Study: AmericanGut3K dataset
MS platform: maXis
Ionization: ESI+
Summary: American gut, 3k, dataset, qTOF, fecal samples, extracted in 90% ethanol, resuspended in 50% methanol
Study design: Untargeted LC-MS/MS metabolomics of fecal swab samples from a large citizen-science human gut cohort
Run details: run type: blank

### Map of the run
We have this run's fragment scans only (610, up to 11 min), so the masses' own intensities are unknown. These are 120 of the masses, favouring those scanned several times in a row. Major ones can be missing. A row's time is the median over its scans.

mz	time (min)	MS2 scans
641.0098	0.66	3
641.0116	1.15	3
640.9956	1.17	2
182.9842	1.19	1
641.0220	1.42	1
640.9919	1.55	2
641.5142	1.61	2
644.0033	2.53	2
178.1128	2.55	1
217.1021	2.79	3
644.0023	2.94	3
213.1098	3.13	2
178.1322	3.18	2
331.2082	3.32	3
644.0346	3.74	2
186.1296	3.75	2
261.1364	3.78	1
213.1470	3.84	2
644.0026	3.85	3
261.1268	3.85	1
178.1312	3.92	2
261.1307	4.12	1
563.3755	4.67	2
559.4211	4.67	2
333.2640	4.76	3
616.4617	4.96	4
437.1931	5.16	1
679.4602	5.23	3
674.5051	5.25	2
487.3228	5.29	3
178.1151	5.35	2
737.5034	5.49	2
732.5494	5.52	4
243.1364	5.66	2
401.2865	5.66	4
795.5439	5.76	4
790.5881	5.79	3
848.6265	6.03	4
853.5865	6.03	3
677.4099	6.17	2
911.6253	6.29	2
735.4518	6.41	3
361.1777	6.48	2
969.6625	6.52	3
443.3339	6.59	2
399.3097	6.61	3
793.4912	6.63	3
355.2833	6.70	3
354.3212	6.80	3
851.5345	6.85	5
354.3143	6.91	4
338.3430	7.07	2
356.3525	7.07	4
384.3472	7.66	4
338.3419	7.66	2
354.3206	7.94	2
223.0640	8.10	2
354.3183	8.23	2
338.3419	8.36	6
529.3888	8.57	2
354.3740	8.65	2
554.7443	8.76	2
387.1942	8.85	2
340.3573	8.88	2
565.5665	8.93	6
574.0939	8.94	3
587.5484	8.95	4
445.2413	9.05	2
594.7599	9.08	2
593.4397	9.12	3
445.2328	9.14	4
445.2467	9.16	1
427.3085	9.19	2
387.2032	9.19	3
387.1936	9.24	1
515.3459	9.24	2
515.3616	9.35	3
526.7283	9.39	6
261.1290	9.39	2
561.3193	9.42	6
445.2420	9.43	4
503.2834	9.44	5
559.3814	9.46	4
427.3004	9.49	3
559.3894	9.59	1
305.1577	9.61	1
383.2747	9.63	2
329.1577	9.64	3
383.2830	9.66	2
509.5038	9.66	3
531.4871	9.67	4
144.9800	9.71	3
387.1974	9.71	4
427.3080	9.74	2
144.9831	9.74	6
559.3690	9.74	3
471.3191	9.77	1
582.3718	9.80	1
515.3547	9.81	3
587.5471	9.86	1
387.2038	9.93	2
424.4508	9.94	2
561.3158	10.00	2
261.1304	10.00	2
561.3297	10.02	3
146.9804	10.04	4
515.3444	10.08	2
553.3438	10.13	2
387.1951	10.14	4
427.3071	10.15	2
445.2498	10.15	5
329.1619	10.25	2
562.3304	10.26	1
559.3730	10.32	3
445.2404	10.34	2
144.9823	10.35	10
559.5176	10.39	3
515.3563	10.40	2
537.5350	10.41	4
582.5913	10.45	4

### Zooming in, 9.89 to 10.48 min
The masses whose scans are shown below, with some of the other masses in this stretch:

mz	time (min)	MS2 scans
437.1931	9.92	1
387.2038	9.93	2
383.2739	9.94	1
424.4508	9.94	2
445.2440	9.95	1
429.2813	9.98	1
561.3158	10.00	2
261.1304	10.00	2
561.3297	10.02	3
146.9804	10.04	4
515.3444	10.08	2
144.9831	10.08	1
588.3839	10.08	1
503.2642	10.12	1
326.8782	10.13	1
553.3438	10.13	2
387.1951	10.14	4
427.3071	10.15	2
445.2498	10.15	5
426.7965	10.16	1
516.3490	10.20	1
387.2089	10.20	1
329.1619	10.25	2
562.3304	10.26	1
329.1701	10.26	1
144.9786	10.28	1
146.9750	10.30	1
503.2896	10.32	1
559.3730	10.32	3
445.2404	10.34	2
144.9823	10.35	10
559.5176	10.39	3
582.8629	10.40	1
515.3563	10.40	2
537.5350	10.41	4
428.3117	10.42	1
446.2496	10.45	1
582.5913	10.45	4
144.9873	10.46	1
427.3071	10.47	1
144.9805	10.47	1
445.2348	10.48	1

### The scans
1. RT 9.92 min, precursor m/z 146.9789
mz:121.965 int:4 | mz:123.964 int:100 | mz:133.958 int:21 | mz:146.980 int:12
Likely inorganic or metal-containing ion. (p = 0.80)

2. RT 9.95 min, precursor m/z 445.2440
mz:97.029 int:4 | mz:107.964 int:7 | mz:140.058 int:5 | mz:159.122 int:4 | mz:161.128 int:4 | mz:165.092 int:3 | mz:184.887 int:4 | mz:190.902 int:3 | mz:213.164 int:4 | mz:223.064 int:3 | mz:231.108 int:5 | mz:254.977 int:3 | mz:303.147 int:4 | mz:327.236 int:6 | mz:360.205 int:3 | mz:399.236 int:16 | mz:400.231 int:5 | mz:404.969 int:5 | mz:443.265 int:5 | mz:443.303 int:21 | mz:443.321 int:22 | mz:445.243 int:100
Precursor loses CH2O2 to 399.236. Small ions: 165.092 C10H13O2+, 97.029 C5H5O2+.

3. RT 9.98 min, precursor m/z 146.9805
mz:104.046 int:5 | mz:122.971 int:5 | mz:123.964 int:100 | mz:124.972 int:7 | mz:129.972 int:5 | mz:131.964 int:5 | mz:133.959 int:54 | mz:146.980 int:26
Likely inorganic or metal-containing ion. (p = 0.80)

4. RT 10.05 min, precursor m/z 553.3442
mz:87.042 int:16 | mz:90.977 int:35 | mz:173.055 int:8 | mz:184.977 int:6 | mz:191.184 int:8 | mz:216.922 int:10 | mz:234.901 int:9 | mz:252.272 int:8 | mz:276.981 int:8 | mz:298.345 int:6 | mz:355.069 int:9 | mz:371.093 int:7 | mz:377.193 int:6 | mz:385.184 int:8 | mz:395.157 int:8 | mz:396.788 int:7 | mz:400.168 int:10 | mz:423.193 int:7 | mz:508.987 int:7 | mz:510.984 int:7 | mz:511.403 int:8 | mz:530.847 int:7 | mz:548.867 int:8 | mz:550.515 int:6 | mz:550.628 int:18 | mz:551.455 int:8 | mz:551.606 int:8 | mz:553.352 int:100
Small ions: 173.055 C6H9N2O4+.

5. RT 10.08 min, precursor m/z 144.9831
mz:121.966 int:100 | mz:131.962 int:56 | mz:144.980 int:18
Likely inorganic or metal-containing ion. (p = 0.80)

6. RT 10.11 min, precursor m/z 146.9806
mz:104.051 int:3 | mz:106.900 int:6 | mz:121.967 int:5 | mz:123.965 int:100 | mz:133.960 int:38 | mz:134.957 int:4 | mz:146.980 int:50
Likely inorganic or metal-containing ion. (p = 0.80)

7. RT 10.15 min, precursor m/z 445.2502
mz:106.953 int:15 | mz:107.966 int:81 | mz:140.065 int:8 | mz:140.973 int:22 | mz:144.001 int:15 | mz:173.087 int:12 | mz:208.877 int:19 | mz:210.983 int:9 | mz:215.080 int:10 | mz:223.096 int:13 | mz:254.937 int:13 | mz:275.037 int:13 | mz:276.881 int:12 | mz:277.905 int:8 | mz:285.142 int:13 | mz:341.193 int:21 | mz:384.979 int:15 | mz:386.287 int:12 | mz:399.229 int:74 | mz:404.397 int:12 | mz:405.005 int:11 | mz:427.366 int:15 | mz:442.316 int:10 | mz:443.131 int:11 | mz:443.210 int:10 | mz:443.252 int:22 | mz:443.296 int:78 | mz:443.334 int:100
Ion formula probably C28H33N2O3+. This scan alone may not settle the call.

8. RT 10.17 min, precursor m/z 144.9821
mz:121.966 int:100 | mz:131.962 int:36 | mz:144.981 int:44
Likely inorganic or metal-containing ion. (p = 0.80)

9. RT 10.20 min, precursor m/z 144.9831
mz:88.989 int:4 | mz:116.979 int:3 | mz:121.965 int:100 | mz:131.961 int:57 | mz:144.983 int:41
Likely inorganic or metal-containing ion. (p = 0.80)

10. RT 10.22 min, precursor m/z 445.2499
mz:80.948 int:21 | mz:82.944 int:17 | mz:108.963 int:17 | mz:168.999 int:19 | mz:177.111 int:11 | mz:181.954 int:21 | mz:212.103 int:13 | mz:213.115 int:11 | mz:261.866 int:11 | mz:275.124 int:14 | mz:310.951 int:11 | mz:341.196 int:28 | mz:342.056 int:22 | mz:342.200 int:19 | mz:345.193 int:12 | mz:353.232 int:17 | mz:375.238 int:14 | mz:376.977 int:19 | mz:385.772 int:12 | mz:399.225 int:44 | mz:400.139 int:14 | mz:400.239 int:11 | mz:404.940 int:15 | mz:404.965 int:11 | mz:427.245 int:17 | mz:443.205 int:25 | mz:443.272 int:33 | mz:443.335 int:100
Ion formula probably C28H33N2O3+. This scan alone may not settle the call.

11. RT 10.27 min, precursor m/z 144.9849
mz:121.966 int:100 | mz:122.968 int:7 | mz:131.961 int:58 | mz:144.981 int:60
Likely inorganic or metal-containing ion. This scan alone may not settle the call. (p = 0.57)

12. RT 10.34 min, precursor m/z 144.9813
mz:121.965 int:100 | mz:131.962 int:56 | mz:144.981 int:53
Likely inorganic or metal-containing ion. (p = 0.80)

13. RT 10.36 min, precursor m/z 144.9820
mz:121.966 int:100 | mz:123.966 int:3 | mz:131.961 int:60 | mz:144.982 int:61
Likely inorganic or metal-containing ion. (p = 0.80)

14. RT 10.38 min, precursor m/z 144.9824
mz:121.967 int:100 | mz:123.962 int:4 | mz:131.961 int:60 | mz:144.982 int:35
Likely inorganic or metal-containing ion. (p = 0.80)

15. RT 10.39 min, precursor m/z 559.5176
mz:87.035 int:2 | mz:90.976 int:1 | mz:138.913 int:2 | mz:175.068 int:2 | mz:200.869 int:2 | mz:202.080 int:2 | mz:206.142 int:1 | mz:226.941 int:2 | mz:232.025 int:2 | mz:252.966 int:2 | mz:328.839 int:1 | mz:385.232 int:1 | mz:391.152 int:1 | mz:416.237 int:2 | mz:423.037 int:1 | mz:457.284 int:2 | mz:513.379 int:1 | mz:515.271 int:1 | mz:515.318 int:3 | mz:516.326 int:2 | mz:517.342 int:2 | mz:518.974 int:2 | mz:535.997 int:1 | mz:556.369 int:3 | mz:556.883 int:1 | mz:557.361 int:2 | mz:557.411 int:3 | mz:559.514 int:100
Composition C34H68N2NaO2+; not identified further. Another ion of the same compound would help confirm this.

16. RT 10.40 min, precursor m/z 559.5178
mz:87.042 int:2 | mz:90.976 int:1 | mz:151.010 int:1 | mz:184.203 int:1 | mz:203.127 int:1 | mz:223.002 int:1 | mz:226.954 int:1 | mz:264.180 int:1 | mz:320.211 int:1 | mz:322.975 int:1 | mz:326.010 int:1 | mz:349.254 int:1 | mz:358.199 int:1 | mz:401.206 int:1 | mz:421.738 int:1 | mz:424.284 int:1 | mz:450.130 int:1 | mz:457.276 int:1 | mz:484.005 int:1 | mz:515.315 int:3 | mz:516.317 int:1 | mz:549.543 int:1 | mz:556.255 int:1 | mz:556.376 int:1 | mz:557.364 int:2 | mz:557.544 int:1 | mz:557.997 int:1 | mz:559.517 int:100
Ion formula probably C34H68N2NaO2+. Another ion of the same compound would help confirm this.

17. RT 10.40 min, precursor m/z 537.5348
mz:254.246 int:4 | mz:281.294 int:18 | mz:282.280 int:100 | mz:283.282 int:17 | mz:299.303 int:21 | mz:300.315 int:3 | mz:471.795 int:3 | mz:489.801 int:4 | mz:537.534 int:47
Ion C34H69N2O2+, likely [M+H]+ of C34H68N2O2; structure open. This scan alone may not settle the call. (p = 0.93).
Structure candidates for C34H68N2O2 [M+H]+, most likely first: N-[2-(hexadecanoylamino)ethyl]hexadecanamide, CCCCCCCCCCCCCCCC(=O)NCCNC(=O)CCCCCCCCCCCCCCC (45%); other (55%)

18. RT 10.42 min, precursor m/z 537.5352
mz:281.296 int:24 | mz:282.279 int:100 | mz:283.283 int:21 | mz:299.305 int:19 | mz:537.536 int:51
Tentatively N-[2-(hexadecanoylamino)ethyl]hexadecanamide, CCCCCCCCCCCCCCCC(=O)NCCNC(=O)CCCCCCCCCCCCCCC or a related isomer (C34H68N2O2, [M+H]+). (p = 0.68) Class: Fatty Acyls.

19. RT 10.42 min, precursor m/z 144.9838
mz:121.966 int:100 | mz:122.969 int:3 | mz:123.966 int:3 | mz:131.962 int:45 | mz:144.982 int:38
Ion formula probably C5H2N2NaS+. This scan alone may not settle the call. Much of the strong signal is not assigned to this ion.

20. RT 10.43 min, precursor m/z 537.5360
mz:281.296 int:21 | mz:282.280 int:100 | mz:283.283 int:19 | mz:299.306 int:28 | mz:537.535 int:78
Assigned product ions: 299.306 C18H39N2O+, 282.280 C18H36NO+. Tentatively N-[2-(hexadecanoylamino)ethyl]hexadecanamide, CCCCCCCCCCCCCCCC(=O)NCCNC(=O)CCCCCCCCCCCCCCC or a related isomer (C34H68N2O2, [M+H]+). (p = 0.68) Class: Fatty Acyls.

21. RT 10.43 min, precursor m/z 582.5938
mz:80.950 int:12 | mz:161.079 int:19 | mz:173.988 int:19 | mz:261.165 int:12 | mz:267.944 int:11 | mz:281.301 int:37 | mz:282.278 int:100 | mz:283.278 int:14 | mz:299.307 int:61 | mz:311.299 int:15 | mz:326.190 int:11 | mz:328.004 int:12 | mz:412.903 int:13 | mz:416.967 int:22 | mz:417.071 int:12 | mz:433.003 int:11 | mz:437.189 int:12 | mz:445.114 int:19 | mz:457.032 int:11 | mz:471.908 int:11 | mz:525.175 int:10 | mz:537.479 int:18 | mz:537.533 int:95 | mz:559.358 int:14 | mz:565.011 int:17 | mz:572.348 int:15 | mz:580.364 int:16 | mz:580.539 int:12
Precursor loses C2H7N to 537.533. Ion formula probably C36H76N3O2+. This scan alone may not settle the call.

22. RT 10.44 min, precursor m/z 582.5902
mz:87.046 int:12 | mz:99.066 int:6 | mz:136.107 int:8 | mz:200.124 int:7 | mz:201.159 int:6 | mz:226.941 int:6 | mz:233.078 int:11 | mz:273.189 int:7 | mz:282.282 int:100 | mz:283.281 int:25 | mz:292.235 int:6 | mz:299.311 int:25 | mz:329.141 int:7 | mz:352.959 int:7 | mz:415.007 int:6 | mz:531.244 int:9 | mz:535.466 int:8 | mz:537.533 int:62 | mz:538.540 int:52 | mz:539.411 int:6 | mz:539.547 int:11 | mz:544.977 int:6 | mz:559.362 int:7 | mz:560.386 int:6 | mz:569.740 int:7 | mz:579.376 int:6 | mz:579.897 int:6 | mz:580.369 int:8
Precursor loses C2H7N to 537.533. Ion formula probably C36H76N3O2+. This scan alone may not settle the call.

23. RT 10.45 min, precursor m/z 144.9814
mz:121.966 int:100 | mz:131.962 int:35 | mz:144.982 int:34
Likely inorganic or metal-containing ion. (p = 0.80)

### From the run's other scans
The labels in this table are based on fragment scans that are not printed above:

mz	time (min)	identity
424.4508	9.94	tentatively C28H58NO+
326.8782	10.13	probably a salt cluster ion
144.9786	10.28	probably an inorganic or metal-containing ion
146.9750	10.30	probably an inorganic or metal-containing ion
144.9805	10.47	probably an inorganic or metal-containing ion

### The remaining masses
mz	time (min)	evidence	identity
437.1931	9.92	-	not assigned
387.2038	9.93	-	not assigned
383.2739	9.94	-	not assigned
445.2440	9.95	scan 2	not assigned
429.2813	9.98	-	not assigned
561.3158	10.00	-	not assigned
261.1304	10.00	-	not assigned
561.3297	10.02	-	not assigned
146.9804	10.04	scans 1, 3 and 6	probably an inorganic or metal-containing ion
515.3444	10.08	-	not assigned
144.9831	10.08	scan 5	probably an inorganic or metal-containing ion
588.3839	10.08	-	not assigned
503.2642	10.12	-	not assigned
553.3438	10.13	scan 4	not assigned
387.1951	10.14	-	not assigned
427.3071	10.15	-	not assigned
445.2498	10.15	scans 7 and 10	tentatively C28H33N2O3+
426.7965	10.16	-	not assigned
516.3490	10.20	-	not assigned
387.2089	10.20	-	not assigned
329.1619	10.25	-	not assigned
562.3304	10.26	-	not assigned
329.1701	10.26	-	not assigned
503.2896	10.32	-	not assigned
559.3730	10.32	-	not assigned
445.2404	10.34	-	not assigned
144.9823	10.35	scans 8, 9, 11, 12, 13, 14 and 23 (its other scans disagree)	probably an inorganic or metal-containing ion
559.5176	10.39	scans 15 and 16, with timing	probably [M+Na]+ of the molecule that gives 537.5350 (tentatively N-[2-(hexadecanoylamino)ethyl]hexadecanamide or an isomer), usually a lab contaminant
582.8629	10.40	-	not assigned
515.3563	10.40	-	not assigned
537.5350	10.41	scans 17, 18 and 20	tentatively N-[2-(hexadecanoylamino)ethyl]hexadecanamide or an isomer, C34H68N2O2 [M+H]+, usually a lab contaminant
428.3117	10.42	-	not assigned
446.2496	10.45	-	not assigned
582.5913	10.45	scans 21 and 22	tentatively C36H76N3O2+
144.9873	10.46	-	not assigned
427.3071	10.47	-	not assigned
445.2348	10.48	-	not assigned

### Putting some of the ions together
- At 10.41 min, 2 masses probably come from one molecule, tentatively N-[2-(hexadecanoylamino)ethyl]hexadecanamide or an isomer (C34H68N2O2), usually a lab contaminant: 537.5350 [M+H]+ and 559.5176 [M+Na]+.